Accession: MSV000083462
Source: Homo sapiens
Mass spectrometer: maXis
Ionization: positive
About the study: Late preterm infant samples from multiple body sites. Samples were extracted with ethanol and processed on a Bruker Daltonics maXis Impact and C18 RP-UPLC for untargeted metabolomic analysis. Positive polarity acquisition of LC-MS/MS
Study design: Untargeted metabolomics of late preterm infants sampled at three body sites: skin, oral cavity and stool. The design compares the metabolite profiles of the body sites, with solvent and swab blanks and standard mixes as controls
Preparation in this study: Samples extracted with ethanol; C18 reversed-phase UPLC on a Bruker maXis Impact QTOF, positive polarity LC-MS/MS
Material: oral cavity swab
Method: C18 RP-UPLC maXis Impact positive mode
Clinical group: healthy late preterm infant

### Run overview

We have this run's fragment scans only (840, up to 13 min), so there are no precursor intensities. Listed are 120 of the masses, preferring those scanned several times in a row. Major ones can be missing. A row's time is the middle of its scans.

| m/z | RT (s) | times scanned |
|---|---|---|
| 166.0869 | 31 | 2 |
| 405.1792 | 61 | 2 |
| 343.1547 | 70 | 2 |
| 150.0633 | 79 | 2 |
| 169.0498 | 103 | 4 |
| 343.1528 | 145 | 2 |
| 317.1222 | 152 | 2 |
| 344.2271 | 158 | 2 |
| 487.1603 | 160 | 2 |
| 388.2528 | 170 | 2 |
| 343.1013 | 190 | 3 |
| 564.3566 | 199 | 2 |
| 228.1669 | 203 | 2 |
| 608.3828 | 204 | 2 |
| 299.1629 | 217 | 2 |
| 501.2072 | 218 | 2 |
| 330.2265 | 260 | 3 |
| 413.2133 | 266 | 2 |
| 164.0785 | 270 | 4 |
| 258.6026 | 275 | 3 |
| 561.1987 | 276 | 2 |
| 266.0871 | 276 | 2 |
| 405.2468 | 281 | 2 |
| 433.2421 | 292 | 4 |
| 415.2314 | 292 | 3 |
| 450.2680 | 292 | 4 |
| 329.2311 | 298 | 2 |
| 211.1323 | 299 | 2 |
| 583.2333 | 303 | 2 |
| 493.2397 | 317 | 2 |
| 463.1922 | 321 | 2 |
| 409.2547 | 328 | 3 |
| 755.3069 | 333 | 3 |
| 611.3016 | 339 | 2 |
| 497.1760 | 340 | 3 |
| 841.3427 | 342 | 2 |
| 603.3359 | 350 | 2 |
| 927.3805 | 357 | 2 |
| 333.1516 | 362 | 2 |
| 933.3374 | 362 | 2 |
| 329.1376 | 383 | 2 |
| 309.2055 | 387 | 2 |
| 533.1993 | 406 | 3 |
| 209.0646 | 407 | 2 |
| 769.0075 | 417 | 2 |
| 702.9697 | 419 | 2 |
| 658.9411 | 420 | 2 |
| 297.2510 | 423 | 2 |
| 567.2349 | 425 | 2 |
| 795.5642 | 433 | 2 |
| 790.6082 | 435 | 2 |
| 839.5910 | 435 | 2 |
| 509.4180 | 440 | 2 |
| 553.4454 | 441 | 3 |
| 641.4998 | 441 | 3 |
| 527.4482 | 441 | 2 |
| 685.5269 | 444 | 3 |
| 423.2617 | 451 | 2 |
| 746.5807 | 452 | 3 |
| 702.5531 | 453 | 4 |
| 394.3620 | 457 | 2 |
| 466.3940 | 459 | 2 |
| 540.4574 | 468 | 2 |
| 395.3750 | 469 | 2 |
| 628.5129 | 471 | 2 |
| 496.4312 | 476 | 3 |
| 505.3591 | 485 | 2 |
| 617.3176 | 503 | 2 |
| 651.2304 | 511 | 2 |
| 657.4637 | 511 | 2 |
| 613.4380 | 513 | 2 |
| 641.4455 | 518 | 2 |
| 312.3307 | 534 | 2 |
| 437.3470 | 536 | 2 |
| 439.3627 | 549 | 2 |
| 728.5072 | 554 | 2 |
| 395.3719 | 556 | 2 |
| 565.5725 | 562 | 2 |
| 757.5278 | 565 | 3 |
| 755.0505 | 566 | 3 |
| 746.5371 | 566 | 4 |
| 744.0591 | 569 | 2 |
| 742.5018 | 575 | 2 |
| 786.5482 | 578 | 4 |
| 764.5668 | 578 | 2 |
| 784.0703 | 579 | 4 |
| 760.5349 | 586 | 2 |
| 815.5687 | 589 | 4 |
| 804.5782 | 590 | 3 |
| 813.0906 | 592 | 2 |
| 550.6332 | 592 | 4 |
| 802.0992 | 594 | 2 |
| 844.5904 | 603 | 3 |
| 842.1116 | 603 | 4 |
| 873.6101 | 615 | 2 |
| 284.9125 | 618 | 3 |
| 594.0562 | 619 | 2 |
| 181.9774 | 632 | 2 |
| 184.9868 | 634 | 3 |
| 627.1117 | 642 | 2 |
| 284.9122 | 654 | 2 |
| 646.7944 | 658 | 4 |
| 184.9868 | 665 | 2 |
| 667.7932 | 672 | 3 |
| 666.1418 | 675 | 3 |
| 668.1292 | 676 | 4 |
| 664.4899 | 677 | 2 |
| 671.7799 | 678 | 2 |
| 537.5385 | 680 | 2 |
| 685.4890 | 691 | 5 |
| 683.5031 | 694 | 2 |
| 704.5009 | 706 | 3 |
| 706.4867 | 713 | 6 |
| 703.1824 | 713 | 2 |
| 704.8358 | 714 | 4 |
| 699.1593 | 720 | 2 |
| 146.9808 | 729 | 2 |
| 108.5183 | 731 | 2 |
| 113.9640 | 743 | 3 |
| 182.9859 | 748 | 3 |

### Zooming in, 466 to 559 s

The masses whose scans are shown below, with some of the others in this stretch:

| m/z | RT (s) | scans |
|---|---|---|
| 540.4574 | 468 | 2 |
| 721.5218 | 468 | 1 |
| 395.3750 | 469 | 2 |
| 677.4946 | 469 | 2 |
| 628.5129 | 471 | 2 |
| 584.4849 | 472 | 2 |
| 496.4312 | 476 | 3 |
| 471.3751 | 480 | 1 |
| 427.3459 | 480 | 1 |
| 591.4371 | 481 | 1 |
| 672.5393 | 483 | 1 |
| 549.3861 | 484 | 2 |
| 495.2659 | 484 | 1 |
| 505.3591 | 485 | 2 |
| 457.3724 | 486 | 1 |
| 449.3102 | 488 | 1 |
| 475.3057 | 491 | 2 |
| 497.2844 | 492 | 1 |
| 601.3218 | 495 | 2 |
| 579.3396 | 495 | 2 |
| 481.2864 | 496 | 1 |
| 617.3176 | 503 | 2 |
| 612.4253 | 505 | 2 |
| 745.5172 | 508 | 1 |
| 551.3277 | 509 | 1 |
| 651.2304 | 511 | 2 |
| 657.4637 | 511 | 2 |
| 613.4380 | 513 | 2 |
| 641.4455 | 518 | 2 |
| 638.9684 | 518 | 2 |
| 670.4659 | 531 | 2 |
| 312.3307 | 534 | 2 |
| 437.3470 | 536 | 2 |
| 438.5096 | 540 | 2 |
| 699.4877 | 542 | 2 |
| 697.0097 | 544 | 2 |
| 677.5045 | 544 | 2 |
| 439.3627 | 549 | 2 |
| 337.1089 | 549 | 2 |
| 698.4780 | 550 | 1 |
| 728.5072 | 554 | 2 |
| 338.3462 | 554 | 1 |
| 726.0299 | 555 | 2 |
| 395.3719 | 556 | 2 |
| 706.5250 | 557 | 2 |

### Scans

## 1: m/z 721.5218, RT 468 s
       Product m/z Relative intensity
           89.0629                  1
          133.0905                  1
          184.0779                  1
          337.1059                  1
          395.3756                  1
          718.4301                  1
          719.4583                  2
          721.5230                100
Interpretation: Ion formula probably C40H74NaO9+. This ion alone may not settle the call.

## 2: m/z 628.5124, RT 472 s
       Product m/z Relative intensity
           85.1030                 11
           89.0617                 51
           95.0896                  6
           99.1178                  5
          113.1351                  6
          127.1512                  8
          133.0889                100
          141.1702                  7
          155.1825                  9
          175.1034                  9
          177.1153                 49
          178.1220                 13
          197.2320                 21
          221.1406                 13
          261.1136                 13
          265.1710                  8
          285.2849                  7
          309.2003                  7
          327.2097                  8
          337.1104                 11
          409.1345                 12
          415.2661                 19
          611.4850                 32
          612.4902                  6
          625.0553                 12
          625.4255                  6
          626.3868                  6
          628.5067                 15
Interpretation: Precursor loses NH3 to 611.4850. Fragments with one fitting formula: 99.1178 C7H15+.

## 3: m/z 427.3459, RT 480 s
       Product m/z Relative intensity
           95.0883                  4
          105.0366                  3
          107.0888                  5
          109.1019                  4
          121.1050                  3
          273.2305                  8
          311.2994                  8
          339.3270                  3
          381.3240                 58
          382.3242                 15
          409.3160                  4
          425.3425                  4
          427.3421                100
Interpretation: Precursor loses CH3NO to 382.3242. Fragments with one fitting formula: 109.1019 C8H13+.

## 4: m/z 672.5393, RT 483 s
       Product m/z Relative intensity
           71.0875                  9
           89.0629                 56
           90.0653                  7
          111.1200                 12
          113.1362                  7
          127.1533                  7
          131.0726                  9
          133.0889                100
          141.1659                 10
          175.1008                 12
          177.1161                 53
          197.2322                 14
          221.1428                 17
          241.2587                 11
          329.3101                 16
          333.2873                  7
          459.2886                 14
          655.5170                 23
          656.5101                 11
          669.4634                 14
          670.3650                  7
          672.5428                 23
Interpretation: Ion formula probably C38H74NO8+. A better scan would help confirm this.

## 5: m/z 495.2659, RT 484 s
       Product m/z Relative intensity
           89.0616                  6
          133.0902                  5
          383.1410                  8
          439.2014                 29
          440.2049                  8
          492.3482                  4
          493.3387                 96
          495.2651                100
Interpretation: Composition C30H40O4P+; not identified further. A better scan would help confirm this.

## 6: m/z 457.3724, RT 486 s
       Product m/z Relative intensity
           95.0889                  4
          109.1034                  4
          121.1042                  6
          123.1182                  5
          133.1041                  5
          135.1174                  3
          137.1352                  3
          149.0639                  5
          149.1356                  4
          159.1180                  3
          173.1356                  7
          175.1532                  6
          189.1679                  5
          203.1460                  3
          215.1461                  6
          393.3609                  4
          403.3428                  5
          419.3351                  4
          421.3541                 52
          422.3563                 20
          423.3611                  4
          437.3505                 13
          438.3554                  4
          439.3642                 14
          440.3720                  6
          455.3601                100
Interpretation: Precursor loses H2O to 439.3642, 2 H2O to 421.3541. Candidate ion formulas, none certain: C24H49N4O4+, score 0.09.

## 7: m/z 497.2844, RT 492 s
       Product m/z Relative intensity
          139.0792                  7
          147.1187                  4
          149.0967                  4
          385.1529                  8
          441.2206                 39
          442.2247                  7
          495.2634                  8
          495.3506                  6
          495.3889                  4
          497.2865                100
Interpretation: Precursor loses C4H8 to 441.2206. Fragments with one fitting formula: 149.0967 C10H13O+.

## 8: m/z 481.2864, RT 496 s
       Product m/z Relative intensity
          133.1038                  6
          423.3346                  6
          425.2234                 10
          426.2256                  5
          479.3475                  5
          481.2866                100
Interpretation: Ion formula probably C32H37N2O2+. A better scan would help confirm this.

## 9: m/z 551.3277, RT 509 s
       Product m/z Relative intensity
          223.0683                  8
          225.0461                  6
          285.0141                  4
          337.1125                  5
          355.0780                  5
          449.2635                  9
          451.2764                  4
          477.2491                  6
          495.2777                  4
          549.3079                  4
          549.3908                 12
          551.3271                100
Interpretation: Ion formula probably C33H44FN2O4+. A better scan would help confirm this.

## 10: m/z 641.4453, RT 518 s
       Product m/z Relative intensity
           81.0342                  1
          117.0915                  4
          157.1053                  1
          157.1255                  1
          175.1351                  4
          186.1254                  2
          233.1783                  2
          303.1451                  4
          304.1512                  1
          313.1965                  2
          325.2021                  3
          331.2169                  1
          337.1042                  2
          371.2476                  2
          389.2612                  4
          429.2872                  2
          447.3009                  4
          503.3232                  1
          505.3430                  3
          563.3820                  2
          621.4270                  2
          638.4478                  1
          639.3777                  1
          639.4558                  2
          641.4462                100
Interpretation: Fragments with one fitting formula: 117.0915 C6H13O2+, 81.0342 C5H5O+.

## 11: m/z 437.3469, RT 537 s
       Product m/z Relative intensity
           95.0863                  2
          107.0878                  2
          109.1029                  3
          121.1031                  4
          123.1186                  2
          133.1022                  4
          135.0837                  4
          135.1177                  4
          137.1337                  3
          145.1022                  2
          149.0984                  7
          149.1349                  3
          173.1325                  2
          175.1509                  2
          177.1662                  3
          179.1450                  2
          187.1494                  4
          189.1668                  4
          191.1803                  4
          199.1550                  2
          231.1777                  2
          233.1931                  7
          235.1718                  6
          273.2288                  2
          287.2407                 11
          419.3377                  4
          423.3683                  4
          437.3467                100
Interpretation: Precursor loses H2O to 419.3377. Fragments with one fitting formula: 173.1325 C13H17+, 145.1022 C11H13+, 135.1177 C10H15+, 133.1022 C10H13+, 95.0863 C7H11+.

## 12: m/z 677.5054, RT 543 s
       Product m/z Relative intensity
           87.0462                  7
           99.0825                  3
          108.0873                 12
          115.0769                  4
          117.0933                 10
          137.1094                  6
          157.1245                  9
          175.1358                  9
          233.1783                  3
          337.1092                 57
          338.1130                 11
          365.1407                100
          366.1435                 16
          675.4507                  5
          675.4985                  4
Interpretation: Ion formula probably C37H70N2NaO7+. A better scan would help confirm this.

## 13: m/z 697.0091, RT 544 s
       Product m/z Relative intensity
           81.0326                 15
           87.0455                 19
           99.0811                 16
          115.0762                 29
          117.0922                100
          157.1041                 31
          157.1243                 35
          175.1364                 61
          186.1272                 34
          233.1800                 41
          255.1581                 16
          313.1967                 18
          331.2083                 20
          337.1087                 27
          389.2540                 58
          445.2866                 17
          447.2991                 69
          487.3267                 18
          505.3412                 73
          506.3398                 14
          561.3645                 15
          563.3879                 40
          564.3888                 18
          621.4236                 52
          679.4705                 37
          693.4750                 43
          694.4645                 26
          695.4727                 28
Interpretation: Fragments with one fitting formula: 115.0762 C6H11O2+, 99.0811 C6H11O+.

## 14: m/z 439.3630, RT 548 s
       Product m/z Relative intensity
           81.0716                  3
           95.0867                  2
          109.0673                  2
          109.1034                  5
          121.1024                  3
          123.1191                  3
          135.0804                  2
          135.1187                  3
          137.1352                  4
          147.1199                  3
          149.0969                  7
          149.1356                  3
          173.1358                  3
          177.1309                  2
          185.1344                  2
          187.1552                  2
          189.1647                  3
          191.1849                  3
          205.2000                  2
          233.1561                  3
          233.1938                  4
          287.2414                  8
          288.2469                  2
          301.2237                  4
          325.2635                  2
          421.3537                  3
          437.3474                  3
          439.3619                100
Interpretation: Precursor loses H2O to 421.3537. Fragments with one fitting formula: 149.0969 C10H13O+.

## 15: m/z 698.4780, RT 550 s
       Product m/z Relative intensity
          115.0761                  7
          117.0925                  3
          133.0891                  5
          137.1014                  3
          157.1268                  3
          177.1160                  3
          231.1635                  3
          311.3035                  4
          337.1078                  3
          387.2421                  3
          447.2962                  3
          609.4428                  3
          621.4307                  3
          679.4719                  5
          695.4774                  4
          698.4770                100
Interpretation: Ion formula probably C38H69NO8P+. A better scan would help confirm this.

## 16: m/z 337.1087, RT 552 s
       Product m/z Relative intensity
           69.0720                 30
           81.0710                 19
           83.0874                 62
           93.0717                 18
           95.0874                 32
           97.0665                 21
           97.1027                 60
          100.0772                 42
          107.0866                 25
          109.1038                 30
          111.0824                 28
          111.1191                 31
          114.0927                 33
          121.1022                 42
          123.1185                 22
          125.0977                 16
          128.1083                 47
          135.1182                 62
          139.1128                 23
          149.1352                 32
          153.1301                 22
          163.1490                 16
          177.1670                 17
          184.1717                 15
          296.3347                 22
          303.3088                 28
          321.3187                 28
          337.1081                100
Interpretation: Fragments with one fitting formula: 139.1128 C9H15O+, 121.1022 C9H13+, 107.0866 C8H11+.

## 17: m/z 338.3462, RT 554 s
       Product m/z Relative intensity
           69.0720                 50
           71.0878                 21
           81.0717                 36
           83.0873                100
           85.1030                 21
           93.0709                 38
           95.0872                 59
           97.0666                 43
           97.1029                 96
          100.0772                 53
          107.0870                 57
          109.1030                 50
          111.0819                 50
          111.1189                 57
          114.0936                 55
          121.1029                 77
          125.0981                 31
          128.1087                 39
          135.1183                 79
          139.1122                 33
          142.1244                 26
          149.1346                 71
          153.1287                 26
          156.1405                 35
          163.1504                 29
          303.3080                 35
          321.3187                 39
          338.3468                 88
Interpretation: Precursor loses NH3 to 321.3187. Fragments with one fitting formula: 93.0709 C7H9+.

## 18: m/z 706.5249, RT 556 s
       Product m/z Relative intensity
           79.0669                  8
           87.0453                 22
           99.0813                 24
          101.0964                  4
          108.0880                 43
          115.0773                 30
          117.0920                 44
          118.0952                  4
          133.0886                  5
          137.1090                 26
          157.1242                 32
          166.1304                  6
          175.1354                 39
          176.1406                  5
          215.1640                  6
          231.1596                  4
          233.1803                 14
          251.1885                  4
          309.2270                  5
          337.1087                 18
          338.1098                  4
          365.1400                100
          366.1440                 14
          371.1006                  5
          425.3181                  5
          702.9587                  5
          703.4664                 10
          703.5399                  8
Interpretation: Fragments with one fitting formula: 117.0920 C6H13O2+, 99.0813 C6H11O+.

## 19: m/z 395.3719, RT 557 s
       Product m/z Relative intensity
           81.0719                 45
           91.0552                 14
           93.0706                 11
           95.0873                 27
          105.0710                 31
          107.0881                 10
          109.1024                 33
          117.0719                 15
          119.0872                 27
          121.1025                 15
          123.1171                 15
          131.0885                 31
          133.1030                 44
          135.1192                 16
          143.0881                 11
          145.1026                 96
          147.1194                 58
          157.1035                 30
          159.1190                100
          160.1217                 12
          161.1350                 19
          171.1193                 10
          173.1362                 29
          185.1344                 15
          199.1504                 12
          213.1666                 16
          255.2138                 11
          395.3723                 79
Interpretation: Fragments with one fitting formula: 123.1171 C9H15+, 93.0706 C7H9+, 91.0552 C7H7+.

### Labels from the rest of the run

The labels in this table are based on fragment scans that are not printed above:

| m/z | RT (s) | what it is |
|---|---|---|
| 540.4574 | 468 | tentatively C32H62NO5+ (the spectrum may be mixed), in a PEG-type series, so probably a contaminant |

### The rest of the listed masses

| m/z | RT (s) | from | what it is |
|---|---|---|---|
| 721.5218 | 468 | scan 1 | tentatively C40H74NaO9+ |
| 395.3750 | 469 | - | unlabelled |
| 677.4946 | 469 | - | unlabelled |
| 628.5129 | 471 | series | probably an ethoxylated polymer, in a series 44.026 Da apart in neutral mass |
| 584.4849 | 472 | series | probably an ethoxylated polymer, in a series 44.026 Da apart in neutral mass |
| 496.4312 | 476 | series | probably an ethoxylated polymer, in a series 44.026 Da apart in neutral mass |
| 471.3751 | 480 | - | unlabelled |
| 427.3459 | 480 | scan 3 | unlabelled |
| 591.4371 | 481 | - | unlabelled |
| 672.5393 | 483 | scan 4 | tentatively C38H74NO8+, in a PEG-type series, so probably a contaminant |
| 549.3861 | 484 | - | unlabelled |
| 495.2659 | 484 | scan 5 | probably C30H40O4P+ |
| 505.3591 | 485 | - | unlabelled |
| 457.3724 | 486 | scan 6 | unlabelled |
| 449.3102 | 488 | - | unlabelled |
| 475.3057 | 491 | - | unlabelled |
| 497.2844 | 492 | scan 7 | unlabelled |
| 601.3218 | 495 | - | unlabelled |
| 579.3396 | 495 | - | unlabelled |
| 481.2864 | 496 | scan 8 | tentatively C32H37N2O2+ |
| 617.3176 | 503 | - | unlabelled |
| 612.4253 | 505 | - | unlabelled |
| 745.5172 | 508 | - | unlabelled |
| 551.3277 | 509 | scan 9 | tentatively C33H44FN2O4+ |
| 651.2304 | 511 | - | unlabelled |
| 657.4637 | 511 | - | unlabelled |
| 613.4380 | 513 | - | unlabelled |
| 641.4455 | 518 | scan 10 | unlabelled |
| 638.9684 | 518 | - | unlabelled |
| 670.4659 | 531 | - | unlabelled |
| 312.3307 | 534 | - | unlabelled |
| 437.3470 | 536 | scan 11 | unlabelled |
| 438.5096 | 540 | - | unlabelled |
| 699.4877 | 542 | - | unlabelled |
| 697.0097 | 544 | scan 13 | unlabelled |
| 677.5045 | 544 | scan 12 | tentatively C37H70N2NaO7+ |
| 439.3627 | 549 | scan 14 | unlabelled |
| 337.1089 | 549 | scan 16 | unlabelled |
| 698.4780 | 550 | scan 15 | tentatively C38H69NO8P+ |
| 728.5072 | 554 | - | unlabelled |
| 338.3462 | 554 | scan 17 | unlabelled |
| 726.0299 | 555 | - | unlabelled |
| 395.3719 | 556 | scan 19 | unlabelled |
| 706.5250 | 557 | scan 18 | unlabelled |